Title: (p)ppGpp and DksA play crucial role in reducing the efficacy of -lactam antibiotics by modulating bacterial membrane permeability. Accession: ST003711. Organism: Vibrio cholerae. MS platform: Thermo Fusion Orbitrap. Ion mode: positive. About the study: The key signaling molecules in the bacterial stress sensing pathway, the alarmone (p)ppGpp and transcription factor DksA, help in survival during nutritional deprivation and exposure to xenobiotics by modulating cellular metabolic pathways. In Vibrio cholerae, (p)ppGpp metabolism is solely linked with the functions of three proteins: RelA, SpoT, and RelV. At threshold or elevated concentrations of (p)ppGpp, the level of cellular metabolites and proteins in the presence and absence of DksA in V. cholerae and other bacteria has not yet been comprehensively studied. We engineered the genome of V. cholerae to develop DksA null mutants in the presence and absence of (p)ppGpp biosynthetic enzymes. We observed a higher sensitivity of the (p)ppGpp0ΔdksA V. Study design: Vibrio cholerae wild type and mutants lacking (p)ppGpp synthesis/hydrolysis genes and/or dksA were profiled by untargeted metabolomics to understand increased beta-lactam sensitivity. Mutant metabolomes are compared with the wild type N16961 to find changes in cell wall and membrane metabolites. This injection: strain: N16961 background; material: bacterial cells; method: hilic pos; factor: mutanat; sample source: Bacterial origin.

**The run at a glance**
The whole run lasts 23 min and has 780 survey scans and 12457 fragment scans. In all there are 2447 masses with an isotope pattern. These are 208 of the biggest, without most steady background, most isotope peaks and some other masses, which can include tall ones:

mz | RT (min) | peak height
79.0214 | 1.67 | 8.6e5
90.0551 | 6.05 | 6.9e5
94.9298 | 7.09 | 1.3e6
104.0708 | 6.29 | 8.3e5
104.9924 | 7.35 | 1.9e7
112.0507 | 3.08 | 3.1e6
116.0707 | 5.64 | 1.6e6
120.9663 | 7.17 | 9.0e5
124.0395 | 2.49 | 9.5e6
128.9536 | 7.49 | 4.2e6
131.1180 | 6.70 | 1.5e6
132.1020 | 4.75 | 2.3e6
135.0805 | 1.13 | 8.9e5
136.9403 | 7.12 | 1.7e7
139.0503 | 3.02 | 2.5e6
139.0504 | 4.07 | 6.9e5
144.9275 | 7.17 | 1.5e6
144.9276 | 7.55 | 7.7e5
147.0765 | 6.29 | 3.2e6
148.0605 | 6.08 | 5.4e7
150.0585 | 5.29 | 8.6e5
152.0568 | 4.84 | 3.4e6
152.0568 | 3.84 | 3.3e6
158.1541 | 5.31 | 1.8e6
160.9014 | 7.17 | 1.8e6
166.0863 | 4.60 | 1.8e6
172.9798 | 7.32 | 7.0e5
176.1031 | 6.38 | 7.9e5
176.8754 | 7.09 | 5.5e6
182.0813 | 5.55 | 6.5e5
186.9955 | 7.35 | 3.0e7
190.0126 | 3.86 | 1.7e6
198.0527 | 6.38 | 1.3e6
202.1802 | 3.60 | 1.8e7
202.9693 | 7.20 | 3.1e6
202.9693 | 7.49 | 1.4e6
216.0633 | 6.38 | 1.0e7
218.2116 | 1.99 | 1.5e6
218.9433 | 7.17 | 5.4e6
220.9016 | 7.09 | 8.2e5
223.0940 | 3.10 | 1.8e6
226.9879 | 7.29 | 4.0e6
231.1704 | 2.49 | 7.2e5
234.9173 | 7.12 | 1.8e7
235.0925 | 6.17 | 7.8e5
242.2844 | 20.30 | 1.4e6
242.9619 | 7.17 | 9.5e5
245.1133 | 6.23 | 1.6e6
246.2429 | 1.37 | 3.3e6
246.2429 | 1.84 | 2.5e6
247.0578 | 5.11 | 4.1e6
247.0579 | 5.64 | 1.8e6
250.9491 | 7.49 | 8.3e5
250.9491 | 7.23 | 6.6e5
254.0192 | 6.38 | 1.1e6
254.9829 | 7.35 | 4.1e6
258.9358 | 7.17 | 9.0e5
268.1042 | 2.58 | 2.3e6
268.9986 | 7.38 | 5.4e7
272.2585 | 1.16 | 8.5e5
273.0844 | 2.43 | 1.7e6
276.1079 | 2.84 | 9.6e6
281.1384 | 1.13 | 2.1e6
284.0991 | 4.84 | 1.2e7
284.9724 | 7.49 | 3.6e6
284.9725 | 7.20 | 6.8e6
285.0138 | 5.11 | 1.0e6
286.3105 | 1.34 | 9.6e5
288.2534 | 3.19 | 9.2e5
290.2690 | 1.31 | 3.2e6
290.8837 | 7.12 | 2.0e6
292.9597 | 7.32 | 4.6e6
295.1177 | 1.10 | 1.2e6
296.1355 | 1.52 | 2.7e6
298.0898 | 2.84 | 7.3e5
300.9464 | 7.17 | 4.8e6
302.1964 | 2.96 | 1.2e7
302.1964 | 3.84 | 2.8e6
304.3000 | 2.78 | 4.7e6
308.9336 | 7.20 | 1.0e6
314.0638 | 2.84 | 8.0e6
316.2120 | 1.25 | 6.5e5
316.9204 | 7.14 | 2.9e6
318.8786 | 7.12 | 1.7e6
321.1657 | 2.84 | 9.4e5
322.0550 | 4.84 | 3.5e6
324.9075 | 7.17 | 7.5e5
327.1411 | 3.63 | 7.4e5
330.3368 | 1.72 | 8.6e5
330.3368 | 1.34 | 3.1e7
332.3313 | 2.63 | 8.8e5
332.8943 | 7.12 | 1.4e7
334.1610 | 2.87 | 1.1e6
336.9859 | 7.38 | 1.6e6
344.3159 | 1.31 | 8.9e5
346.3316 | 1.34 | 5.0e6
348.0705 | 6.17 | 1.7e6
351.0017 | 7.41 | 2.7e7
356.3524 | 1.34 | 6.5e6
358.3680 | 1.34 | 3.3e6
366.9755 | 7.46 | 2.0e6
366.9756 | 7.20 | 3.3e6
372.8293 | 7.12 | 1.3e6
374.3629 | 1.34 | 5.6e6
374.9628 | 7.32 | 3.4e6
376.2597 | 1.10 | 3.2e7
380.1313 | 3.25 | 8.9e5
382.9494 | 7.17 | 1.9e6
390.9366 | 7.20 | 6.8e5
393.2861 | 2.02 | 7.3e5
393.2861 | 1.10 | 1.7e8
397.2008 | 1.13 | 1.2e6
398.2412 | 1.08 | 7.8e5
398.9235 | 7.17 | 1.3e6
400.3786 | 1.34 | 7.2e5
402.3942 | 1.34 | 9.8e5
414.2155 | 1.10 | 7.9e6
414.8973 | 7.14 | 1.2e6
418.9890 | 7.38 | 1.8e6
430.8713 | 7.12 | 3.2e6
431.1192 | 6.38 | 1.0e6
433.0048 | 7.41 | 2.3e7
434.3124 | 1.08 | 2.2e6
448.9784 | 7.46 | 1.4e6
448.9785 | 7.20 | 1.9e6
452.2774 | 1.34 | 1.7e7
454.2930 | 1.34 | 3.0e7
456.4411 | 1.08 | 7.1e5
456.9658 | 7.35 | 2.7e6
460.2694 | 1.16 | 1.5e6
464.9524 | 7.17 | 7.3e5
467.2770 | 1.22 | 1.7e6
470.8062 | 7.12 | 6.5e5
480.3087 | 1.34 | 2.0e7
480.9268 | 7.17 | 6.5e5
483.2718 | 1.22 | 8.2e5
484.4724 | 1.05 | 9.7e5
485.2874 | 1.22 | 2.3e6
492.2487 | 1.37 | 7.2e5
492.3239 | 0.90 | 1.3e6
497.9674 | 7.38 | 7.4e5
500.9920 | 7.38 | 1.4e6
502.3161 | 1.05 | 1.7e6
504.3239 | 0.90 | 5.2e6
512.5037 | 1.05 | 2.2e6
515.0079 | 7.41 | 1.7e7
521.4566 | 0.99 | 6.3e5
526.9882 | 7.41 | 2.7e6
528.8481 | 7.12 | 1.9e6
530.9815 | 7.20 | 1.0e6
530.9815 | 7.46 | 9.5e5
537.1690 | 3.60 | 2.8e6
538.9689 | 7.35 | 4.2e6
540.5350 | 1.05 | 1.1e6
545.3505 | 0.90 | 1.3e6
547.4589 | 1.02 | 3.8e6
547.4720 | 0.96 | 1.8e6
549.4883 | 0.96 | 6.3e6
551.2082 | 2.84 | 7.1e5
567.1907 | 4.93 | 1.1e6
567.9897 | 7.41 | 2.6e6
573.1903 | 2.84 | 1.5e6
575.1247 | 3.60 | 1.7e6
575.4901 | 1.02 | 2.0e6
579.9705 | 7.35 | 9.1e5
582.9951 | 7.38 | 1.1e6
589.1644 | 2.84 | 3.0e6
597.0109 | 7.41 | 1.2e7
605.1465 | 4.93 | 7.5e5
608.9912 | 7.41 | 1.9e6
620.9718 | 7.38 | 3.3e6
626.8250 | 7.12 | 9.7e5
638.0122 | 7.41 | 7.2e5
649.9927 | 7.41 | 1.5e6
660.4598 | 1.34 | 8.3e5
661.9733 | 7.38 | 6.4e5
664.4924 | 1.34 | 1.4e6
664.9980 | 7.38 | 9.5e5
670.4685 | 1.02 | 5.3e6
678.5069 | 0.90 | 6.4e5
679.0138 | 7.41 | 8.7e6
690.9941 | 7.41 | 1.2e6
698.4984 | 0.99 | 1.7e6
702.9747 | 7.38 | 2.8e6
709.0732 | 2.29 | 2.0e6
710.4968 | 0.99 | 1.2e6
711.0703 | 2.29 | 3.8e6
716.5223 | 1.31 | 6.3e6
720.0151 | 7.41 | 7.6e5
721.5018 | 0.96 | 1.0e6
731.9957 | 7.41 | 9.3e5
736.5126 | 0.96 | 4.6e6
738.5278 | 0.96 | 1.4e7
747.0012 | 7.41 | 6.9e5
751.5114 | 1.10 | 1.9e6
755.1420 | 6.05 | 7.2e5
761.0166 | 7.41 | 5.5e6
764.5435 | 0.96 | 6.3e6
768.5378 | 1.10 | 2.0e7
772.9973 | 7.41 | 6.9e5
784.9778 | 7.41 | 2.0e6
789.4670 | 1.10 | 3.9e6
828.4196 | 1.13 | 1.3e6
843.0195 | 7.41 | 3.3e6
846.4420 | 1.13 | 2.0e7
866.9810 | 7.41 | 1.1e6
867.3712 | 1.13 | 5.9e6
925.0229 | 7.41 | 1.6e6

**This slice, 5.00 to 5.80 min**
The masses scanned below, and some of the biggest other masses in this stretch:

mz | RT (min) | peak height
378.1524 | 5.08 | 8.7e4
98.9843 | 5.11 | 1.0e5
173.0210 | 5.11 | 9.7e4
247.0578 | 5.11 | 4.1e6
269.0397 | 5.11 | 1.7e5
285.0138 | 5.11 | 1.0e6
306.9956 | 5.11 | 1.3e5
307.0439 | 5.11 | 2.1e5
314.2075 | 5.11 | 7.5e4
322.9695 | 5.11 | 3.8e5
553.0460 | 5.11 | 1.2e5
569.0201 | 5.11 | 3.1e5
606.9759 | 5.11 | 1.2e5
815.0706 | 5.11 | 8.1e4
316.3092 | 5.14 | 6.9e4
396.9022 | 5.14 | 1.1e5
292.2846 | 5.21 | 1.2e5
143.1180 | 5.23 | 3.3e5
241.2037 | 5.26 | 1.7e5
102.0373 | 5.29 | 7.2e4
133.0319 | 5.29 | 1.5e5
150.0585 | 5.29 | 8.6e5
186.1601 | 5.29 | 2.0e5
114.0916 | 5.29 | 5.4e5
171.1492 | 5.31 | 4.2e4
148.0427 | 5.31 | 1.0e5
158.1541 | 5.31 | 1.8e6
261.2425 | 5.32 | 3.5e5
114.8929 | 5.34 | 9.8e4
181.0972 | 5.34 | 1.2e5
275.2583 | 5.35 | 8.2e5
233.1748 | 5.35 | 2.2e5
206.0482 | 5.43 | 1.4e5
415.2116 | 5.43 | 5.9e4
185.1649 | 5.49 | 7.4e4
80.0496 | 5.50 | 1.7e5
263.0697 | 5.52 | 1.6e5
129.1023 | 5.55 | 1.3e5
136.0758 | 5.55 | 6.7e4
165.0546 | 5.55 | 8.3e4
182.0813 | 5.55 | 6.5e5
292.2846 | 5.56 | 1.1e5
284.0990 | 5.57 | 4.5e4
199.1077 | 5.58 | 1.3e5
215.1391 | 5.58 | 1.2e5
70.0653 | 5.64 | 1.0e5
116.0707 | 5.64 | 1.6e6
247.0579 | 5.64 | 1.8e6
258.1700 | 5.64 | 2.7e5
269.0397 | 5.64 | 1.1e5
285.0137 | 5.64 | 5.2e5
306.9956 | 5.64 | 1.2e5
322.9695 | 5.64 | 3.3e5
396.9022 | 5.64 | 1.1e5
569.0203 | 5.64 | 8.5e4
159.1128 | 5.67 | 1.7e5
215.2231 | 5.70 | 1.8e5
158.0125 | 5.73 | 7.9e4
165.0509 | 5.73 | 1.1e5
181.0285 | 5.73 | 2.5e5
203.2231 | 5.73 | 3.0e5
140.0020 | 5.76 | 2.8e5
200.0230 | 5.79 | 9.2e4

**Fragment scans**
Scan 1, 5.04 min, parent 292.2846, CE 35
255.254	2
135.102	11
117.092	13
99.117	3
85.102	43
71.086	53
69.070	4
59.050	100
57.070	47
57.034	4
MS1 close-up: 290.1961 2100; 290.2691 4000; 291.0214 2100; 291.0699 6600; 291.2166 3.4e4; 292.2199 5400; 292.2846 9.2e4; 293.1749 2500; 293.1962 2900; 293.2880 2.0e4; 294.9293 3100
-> Likely formula C16H34O3 ([M+NH4]+, ion C16H38NO3+).
Peaks: 57.070 = C4H9+; 59.050 = C3H7O+; 71.086 = C5H11+; 85.102 = C6H13+; 117.092 = C6H13O2+; 135.102 = C6H15O3+

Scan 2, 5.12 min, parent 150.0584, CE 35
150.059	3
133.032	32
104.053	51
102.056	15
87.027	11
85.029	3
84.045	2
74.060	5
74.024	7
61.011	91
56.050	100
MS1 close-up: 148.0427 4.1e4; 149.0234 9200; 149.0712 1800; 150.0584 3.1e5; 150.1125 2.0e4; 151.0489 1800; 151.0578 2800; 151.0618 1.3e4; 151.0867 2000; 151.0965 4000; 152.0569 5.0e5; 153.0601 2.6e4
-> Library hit: Methionine; C5H11NO2S; [M+H]+; CSCCC(N)C(=O)O. Belongs to Carboxylic acids and derivatives.
Peaks: 56.050 = C3H6N+ (C2H6O2S lost); 61.011 = C2H5S+ (C3H7NO2 lost); 74.024 = C2H4NO2+ (C3H8S lost); 74.060 = C3H8NO+ (C2H4OS lost); 84.045 = C4H6NO+; 85.029 = C4H5O2+; 87.027 = C4H7S+ (CH5NO2 lost); 102.056 = C4H8NO2+ (CH4S lost); 104.053 = C4H10NS+ (CH2O2 lost); 133.032 = C5H9O2S+ (NH3 lost); 150.059 = precursor

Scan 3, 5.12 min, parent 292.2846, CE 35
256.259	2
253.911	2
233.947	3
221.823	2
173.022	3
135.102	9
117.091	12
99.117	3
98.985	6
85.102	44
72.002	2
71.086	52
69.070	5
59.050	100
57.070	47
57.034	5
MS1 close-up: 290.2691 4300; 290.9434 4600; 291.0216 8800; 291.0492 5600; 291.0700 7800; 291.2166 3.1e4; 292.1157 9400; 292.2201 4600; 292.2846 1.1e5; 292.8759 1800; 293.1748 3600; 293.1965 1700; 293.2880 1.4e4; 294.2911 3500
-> Likely formula C16H34O3 ([M+NH4]+, ion C16H38NO3+).
Peaks: 57.034 = C3H5O+; 57.070 = C4H9+; 59.050 = C3H7O+; 69.070 = C5H9+; 71.086 = C5H11+; 85.102 = C6H13+; 117.091 = C6H13O2+; 135.102 = C6H15O3+

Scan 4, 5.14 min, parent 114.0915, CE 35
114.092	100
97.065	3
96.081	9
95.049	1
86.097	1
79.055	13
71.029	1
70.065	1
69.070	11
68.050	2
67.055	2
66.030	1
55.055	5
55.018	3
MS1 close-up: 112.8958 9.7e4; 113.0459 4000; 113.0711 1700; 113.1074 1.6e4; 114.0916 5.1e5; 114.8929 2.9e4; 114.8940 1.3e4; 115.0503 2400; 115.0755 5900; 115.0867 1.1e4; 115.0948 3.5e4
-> The ion is C6H12NO+.
Peaks: 55.018 = C3H3O+ (C3H9N lost); 55.055 = C4H7+ (C2H5NO lost); 67.055 = C5H7+ (CH5NO lost); 68.050 = C4H6N+ (C2H6O lost); 69.070 = C5H9+ (CH3NO lost); 70.065 = C4H8N+ (C2H4O lost); 79.055 = C6H7+ (H2O + NH3 lost); 86.097 = C5H12N+ (CO lost); 96.081 = C6H10N+ (H2O lost); 97.065 = C6H9O+ (NH3 lost); 114.092 = precursor

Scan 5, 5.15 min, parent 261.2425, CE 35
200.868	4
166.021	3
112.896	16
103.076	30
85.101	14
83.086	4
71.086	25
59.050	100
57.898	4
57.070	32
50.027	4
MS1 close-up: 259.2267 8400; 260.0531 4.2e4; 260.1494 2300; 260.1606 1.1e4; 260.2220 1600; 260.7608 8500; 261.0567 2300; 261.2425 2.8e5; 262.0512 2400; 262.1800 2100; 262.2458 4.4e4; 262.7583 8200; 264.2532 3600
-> Likely formula C15H32O3 ([M+H]+, ion C15H33O3+). Likely class: Organooxygen compounds.
Ranked candidates for C15H32O3 [M+H]+: 1-[2-(2-methoxyethoxy)ethoxy]decane, CCCCCCCCCCOCCOCCOC (0.45); something else (0.55)
Peaks: 57.070 = C4H9+; 59.050 = C3H7O+; 71.086 = C5H11+; 83.086 = C6H11+; 85.101 = C6H13+; 103.076 = C5H11O2+

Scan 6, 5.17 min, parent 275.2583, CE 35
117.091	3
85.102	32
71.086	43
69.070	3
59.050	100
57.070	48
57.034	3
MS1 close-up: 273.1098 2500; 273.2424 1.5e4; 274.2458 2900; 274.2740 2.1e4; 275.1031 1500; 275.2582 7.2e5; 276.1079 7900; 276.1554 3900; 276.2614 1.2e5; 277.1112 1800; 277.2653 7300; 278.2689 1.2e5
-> Likely formula C16H34O3 ([M+H]+, ion C16H35O3+).
Ranked candidates for C16H34O3 [M+H]+: 1-(1-decoxypropan-2-yloxy)propan-2-ol, CCCCCCCCCCOCC(C)OCC(C)O (0.11); CC(C)CCCC(C)CCOCC(C)OCC(C)O (in silico) (0.08); something else (0.81)
Peaks: 57.070 = C4H9+; 59.050 = C3H7O+; 71.086 = C5H11+; 85.102 = C6H13+

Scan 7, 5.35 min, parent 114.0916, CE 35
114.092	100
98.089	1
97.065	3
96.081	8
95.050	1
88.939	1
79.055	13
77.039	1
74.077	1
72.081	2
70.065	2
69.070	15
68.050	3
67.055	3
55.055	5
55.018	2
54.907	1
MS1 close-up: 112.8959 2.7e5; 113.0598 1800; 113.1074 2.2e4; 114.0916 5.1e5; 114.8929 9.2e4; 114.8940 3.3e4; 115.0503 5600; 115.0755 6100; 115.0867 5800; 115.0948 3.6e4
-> The ion is C6H12NO+.
Peaks: 55.018 = C3H3O+ (C3H9N lost); 55.055 = C4H7+ (C2H5NO lost); 67.055 = C5H7+ (CH5NO lost); 68.050 = C4H6N+ (C2H6O lost); 69.070 = C5H9+ (CH3NO lost); 70.065 = C4H8N+ (C2H4O lost); 72.081 = C4H10N+ (C2H2O lost); 79.055 = C6H7+ (H2O + NH3 lost); 96.081 = C6H10N+ (H2O lost); 97.065 = C6H9O+ (NH3 lost); 114.092 = precursor

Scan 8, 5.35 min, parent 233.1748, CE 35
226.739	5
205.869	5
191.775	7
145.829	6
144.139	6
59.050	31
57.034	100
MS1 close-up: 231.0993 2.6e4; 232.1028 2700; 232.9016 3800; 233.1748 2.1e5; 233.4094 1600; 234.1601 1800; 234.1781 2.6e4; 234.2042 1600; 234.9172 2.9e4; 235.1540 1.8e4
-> The ion is C12H25O4+.
Ranked candidates: CC=COC(C)COCC(C)OCC(C)O as [M+H]+ (in silico) (0.05); Tetrapropylene glycol, CC(O)COC(C)COC(C)COC(C)CO as [M+H-H2O]+ (0.05); 3-[3-(3-prop-2-enoxypropoxy)propoxy]propan-1-ol, C=CCOCCCOCCCOCCCO as [M+H]+ (0.03); something else (0.87)
Peaks: 57.034 = C3H5O+; 59.050 = C3H7O+

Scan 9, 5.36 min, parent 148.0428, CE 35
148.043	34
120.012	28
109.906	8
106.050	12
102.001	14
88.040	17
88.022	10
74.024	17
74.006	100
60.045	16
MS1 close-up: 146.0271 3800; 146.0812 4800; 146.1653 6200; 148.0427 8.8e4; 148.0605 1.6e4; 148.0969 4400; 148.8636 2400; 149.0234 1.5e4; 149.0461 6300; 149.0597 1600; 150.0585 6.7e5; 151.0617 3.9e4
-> The ion is C5H10NO2S+. Likely class: Carboxylic acids and derivatives.
Peaks: 60.045 = C2H6NO+ (C3H4OS lost); 74.006 = C2H4NS+ (C3H6O2 lost); 74.024 = C2H4NO2+ (C3H6S lost); 88.022 = C3H6NS+ (C2H4O2 lost); 88.040 = C3H6NO2+ (C2H4S lost); 102.001 = C3H4NOS+ (C2H6O lost); 120.012 = C3H6NO2S+ (C2H4 lost); 148.043 = precursor

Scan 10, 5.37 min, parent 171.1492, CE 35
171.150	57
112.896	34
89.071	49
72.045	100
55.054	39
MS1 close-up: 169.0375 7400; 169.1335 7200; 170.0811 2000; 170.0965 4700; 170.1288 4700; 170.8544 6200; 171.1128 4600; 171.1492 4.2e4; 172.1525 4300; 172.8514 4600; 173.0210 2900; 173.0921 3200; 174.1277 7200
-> Likely formula C9H18N2O ([M+H]+, ion C9H19N2O+).
Ranked candidates for C9H18N2O [M+H]+: 3-Cyclohexyl-1,1-dimethylurea, CN(C)C(=O)NC1CCCCC1 (0.20); something else (0.80)
Peaks: 55.054 = C4H7+; 72.045 = C3H6NO+ (C6H13N lost); 89.071 = C3H9N2O+ (C6H10 lost); 171.150 = precursor

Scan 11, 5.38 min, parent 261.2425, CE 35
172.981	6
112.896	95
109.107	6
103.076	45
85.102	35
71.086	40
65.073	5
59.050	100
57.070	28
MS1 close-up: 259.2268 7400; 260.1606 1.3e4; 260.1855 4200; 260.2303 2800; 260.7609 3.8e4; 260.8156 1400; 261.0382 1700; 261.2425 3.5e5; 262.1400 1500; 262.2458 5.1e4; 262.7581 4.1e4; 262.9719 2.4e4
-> Likely formula C15H32O3 ([M+H]+, ion C15H33O3+). Likely class: Organooxygen compounds.
Ranked candidates for C15H32O3 [M+H]+: 1-[2-(2-methoxyethoxy)ethoxy]decane, CCCCCCCCCCOCCOCCOC (0.45); something else (0.55)
Peaks: 57.070 = C4H9+; 59.050 = C3H7O+; 71.086 = C5H11+; 85.102 = C6H13+; 103.076 = C5H11O2+

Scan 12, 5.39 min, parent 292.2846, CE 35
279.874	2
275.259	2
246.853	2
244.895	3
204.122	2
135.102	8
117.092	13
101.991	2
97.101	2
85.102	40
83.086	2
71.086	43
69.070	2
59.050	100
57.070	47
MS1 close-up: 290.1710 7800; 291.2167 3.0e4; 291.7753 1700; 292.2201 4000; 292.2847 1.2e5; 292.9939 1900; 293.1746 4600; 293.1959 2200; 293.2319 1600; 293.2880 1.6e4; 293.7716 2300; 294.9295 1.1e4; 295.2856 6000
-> Likely formula C16H34O3 ([M+NH4]+, ion C16H38NO3+).
Peaks: 57.070 = C4H9+; 59.050 = C3H7O+; 71.086 = C5H11+; 85.102 = C6H13+; 117.092 = C6H13O2+; 135.102 = C6H15O3+

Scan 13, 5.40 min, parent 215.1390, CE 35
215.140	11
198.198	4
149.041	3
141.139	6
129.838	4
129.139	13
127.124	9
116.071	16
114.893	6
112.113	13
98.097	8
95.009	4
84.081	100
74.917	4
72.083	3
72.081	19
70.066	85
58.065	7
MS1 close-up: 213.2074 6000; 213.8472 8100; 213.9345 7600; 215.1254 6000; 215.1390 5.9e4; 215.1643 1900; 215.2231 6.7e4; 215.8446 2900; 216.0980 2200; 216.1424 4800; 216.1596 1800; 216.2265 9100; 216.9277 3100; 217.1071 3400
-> Likely formula C10H18N2O3 ([M+H]+, ion C10H19N2O3+).
Peaks: 58.065 = C3H8N+; 70.066 = C4H8N+; 72.081 = C4H10N+; 84.081 = C5H10N+; 98.097 = C6H12N+; 112.113 = C7H14N+; 116.071 = C5H10NO2+ (C5H9NO lost); 127.124 = C7H15N2+ (C3H4O3 lost); 129.139 = C7H17N2+ (C3H2O3 lost); 141.139 = C8H17N2+ (C2H2O3 lost); 215.140 = precursor

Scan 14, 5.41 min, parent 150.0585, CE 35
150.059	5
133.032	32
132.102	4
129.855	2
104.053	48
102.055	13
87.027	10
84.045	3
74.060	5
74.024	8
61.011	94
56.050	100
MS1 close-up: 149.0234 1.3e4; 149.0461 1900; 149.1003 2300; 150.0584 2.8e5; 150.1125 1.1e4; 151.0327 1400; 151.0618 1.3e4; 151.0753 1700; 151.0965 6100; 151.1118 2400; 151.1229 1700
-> [M+H]+ of Methionine (C5H11NO2S); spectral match. CSCCC(N)C(=O)O. (Organic acids and derivatives / Carboxylic acids and derivatives).
Peaks: 56.050 = C3H6N+ (C2H6O2S lost); 61.011 = C2H5S+ (C3H7NO2 lost); 74.024 = C2H4NO2+ (C3H8S lost); 74.060 = C3H8NO+ (C2H4OS lost); 84.045 = C4H6NO+; 87.027 = C4H7S+ (CH5NO2 lost); 102.055 = C4H8NO2+ (CH4S lost); 104.053 = C4H10NS+ (CH2O2 lost); 133.032 = C5H9O2S+ (NH3 lost); 150.059 = precursor

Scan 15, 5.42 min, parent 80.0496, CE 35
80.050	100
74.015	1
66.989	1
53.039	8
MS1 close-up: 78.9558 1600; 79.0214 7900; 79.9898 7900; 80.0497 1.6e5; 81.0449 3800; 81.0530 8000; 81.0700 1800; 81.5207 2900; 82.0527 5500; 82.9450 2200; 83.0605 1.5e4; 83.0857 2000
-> The ion is C5H6N+.
Peaks: 53.039 = C4H5+ (HCN lost); 80.050 = precursor

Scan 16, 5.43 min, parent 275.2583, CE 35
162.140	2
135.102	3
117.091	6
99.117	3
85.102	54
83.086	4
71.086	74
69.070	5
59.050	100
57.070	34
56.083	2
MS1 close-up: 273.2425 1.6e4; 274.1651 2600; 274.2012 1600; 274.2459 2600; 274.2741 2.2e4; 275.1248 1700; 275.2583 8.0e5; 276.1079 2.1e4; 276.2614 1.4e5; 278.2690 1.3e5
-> Likely formula C16H34O3 ([M+H]+, ion C16H35O3+).
Ranked candidates for C16H34O3 [M+H]+: 1-(1-decoxypropan-2-yloxy)propan-2-ol, CCCCCCCCCCOCC(C)OCC(C)O (0.11); CC(C)CCCC(C)CCOCC(C)OCC(C)O (in silico) (0.08); something else (0.81)
Peaks: 57.070 = C4H9+; 59.050 = C3H7O+; 69.070 = C5H9+; 71.086 = C5H11+; 85.102 = C6H13+; 117.091 = C6H13O2+

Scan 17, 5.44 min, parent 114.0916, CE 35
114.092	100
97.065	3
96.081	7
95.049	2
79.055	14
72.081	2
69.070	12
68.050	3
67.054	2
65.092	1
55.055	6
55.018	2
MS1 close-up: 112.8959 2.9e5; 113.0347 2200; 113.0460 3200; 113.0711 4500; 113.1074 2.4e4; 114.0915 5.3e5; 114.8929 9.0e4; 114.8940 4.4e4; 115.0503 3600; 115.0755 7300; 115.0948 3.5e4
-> The ion is C6H12NO+.
Peaks: 55.018 = C3H3O+ (C3H9N lost); 55.055 = C4H7+ (C2H5NO lost); 67.054 = C5H7+ (CH5NO lost); 68.050 = C4H6N+ (C2H6O lost); 69.070 = C5H9+ (CH3NO lost); 72.081 = C4H10N+ (C2H2O lost); 79.055 = C6H7+ (H2O + NH3 lost); 96.081 = C6H10N+ (H2O lost); 97.065 = C6H9O+ (NH3 lost); 114.092 = precursor

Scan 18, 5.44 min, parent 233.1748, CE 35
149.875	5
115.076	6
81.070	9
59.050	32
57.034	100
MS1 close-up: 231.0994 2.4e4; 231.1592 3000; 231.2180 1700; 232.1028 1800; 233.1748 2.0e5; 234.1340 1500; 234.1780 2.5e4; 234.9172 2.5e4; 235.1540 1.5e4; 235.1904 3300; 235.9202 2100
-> The ion is C12H25O4+.
Ranked candidates: C=CCOCC(C)OCC(C)OCC(C)O as [M+H]+ (0.05); Tetrapropylene glycol, CC(O)COC(C)COC(C)COC(C)CO as [M+H-H2O]+ (0.05); something else (0.90)
Peaks: 57.034 = C3H5O+; 59.050 = C3H7O+; 81.070 = C6H9+; 115.076 = C6H11O2+

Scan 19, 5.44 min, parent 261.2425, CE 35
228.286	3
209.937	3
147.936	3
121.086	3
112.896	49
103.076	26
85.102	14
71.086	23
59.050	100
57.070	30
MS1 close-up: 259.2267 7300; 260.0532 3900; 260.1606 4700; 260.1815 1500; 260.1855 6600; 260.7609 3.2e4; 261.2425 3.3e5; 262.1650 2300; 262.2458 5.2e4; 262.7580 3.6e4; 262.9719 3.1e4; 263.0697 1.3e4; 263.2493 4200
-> Likely formula C15H32O3 ([M+H]+, ion C15H33O3+). Likely class: Organooxygen compounds.
Ranked candidates for C15H32O3 [M+H]+: 1-[2-(2-methoxyethoxy)ethoxy]decane, CCCCCCCCCCOCCOCCOC (0.45); something else (0.55)
Peaks: 57.070 = C4H9+; 59.050 = C3H7O+; 71.086 = C5H11+; 85.102 = C6H13+; 103.076 = C5H11O2+

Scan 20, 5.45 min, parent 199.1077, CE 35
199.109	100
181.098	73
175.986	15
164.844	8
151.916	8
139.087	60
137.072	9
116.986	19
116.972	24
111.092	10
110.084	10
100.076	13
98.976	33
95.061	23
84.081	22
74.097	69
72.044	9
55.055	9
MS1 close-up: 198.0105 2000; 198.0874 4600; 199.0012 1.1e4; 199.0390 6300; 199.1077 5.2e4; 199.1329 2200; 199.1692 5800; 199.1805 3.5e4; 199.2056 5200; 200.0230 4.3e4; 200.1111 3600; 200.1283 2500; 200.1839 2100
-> The ion is C9H15N2O3+.
Peaks: 55.055 = C4H7+; 72.044 = C3H6NO+; 74.097 = C4H12N+; 84.081 = C5H10N+; 95.061 = C5H7N2+; 100.076 = C5H10NO+ (C4H5NO2 lost); 111.092 = C6H11N2+ (C3H4O3 lost); 137.072 = C7H9N2O+ (C2H6O2 lost); 139.087 = C7H11N2O+ (C2H4O2 lost); 181.098 = C9H13N2O2+ (H2O lost); 199.109 = precursor

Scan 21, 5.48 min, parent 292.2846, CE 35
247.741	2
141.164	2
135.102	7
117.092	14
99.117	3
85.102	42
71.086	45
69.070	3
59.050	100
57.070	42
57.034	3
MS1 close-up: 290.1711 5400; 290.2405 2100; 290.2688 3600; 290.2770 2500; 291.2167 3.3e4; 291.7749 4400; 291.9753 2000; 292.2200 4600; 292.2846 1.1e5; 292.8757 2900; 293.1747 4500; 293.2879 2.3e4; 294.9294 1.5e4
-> Likely formula C16H34O3 ([M+NH4]+, ion C16H38NO3+).
Peaks: 57.070 = C4H9+; 59.050 = C3H7O+; 71.086 = C5H11+; 85.102 = C6H13+; 117.092 = C6H13O2+; 135.102 = C6H15O3+

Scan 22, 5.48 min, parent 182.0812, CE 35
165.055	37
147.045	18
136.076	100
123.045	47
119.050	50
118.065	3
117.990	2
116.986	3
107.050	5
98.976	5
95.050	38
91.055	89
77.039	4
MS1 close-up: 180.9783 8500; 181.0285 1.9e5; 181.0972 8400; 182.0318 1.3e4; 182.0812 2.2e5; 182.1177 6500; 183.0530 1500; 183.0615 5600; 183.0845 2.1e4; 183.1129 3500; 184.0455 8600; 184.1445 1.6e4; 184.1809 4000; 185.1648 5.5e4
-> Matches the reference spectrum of Tyrosine. Formula C9H11NO3, ion [M+H]+, structure NC(Cc1ccc(O)cc1)C(=O)O. Belongs to Organic acids and derivatives / Carboxylic acids and derivatives.
Peaks: 91.055 = C7H7+ (C2H5NO3 lost); 95.050 = C6H7O+ (C3H5NO2 lost); 107.050 = C7H7O+ (C2H5NO2 lost); 118.065 = C8H8N+ (CH2O2 + H2O lost); 119.050 = C8H7O+ (CH5NO2 lost); 123.045 = C7H7O2+ (C2H5NO lost); 136.076 = C8H10NO+ (CH2O2 lost); 147.045 = C9H7O2+ (H2O + NH3 lost); 165.055 = C9H9O3+ (NH3 lost)

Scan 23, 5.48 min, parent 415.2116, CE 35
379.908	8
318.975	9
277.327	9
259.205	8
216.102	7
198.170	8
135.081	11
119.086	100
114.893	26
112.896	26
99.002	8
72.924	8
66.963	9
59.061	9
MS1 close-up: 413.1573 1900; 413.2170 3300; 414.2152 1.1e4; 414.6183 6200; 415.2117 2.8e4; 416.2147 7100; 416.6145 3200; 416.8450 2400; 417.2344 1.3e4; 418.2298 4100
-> Tentative composition C24H31O6+.
Ranked candidates: Dimethyldibenzylidene sorbitol, Cc1ccc(C2OC3COC(c4ccc(C)c(C)c4)OC3C(C(O)CO)O2)cc1C as [M+H]+ (0.18); CCc1ccc(C2OC3COC(c4ccc(CC)cc4)OC3C(C(O)CO)O2)cc1 as [M+H]+ (0.09); Schizandrin, COc1cc2c(c(OC)c1OC)-c1c(cc(OC)c(OC)c1OC)CC(C)(O)C(C)C2 as [M+H-H2O]+ (0.07); something else (0.66)
Peaks: 119.086 = C9H11+; 135.081 = C9H11O+

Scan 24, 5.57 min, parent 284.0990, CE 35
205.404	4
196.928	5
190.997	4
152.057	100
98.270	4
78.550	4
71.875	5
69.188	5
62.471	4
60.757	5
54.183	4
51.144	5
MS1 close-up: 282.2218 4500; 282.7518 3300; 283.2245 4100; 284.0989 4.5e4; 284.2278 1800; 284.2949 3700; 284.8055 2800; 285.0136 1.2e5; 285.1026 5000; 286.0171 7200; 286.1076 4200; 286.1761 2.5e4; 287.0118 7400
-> The ion is C10H14N5O5+.
Ranked candidates for C10H13N5O5 [M+H]+: Guanosine, Nc1nc2c(ncn2C2OC(CO)C(O)C2O)c(=O)[nH]1 (0.37); Crotonoside, Nc1nc(O)nc2c1ncn2C1OC(CO)C(O)C1O (0.05); something else (0.58)
Peaks: 152.057 = C5H6N5O+

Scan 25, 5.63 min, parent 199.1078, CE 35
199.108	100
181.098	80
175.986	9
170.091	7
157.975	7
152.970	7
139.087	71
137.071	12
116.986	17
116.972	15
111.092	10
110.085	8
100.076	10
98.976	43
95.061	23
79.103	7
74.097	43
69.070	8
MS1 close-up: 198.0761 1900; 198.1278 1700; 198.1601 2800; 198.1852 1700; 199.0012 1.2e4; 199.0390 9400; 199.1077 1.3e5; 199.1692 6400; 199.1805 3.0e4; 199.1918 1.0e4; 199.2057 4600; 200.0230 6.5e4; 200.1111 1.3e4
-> The ion is C9H15N2O3+.
Peaks: 69.070 = C5H9+; 74.097 = C4H12N+; 95.061 = C5H7N2+; 100.076 = C5H10NO+ (C4H5NO2 lost); 111.092 = C6H11N2+ (C3H4O3 lost); 137.071 = C7H9N2O+ (C2H6O2 lost); 139.087 = C7H11N2O+ (C2H4O2 lost); 181.098 = C9H13N2O2+ (H2O lost); 199.108 = precursor

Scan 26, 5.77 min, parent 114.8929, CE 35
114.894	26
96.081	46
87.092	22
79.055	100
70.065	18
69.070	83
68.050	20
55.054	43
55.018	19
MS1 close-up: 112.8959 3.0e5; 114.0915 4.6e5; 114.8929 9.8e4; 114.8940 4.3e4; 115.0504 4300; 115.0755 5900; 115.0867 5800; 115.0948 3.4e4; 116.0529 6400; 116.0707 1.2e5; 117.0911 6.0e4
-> No formula scored well. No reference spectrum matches.

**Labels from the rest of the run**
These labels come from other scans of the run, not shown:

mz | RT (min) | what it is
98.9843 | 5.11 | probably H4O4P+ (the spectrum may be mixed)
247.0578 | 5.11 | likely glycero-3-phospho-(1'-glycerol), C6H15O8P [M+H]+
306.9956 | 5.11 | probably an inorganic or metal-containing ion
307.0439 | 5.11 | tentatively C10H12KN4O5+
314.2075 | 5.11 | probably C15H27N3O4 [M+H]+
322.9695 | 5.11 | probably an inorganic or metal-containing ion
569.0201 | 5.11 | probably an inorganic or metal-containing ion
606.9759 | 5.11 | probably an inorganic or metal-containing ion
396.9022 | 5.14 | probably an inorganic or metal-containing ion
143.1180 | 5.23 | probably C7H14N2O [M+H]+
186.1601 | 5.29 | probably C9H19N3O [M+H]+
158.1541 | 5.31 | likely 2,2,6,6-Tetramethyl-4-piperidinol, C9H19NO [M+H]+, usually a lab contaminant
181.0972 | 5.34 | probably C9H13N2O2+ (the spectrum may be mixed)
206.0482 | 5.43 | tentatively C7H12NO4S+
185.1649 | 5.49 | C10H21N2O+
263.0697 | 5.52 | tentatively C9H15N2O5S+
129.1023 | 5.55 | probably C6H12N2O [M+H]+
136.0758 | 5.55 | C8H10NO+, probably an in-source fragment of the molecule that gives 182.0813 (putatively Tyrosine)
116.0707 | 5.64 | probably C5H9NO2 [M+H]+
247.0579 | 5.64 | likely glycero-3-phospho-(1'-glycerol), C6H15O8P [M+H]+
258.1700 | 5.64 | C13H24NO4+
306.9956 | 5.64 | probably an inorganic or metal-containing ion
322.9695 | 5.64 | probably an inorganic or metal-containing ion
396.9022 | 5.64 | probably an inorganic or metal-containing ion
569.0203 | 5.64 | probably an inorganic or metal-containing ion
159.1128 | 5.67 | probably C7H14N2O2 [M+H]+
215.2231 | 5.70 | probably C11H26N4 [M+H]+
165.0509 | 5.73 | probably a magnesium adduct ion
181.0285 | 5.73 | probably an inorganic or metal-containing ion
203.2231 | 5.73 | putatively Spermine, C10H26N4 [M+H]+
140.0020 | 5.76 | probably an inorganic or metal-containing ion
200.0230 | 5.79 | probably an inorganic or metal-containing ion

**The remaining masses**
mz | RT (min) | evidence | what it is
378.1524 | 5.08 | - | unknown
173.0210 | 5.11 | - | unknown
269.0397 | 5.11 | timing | probably [M+Na]+ of the molecule that gives 247.0578 (likely glycero-3-phospho-(1'-glycerol))
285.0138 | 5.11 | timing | probably [M+K]+ of the molecule that gives 247.0578 (likely glycero-3-phospho-(1'-glycerol))
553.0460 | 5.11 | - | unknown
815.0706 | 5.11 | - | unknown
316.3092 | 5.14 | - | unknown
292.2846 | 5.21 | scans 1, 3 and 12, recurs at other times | probably C16H34O3 [M+NH4]+ (perhaps background, or a peak's tail)
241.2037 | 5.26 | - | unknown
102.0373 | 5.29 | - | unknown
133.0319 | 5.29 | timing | probably [M+H-NH3]+ of the molecule that gives 150.0585 (putatively Methionine)
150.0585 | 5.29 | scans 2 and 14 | putatively Methionine, C5H11NO2S [M+H]+
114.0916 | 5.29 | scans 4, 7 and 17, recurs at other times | C6H12NO+ (perhaps background, or a peak's tail)
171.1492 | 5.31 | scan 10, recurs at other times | probably C9H18N2O [M+H]+ (perhaps background, or a peak's tail)
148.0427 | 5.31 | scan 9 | C5H10NO2S+
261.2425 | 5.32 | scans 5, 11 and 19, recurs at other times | probably C15H32O3 [M+H]+ (perhaps background, or a peak's tail)
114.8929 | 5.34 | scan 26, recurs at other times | unknown (perhaps background, or a peak's tail)
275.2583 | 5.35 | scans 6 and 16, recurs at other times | probably C16H34O3 [M+H]+ (perhaps background, or a peak's tail)
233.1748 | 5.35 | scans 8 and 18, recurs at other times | C12H25O4+ (perhaps background, or a peak's tail)
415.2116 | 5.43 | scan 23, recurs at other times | tentatively C24H31O6+ (perhaps background, or a peak's tail)
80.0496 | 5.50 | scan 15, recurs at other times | C5H6N+ (perhaps background, or a peak's tail)
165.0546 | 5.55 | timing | probably [M+H-NH3]+ of the molecule that gives 182.0813 (putatively Tyrosine)
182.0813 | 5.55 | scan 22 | putatively Tyrosine, C9H11NO3 [M+H]+
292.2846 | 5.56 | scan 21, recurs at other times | probably C16H34O3 [M+NH4]+ (perhaps background, or a peak's tail)
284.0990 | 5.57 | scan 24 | C10H14N5O5+
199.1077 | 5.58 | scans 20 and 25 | C9H15N2O3+
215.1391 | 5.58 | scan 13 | probably C10H18N2O3 [M+H]+
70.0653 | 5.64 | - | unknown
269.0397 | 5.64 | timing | probably [M+Na]+ of the molecule that gives 247.0579 (likely glycero-3-phospho-(1'-glycerol))
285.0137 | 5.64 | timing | probably [M+K]+ of the molecule that gives 247.0579 (likely glycero-3-phospho-(1'-glycerol))
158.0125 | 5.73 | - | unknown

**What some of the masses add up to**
- At 5.11 min, 3 masses probably come from one molecule, likely glycero-3-phospho-(1'-glycerol) (C6H15O8P): 247.0578 [M+H]+, 269.0397 [M+Na]+ and 285.0138 [M+K]+.
- At 5.29 min, 2 masses probably come from one molecule, putatively Methionine (C5H11NO2S): 150.0585 [M+H]+ and 133.0319 [M+H-NH3]+.
- At 5.55 min, 3 masses probably come from one molecule, putatively Tyrosine (C9H11NO3): 182.0813 [M+H]+, 165.0546 [M+H-NH3]+ and 136.0758 fragment.
- At 5.64 min, 3 masses probably come from one molecule, likely glycero-3-phospho-(1'-glycerol) (C6H15O8P): 247.0579 [M+H]+, 269.0397 [M+Na]+ and 285.0137 [M+K]+.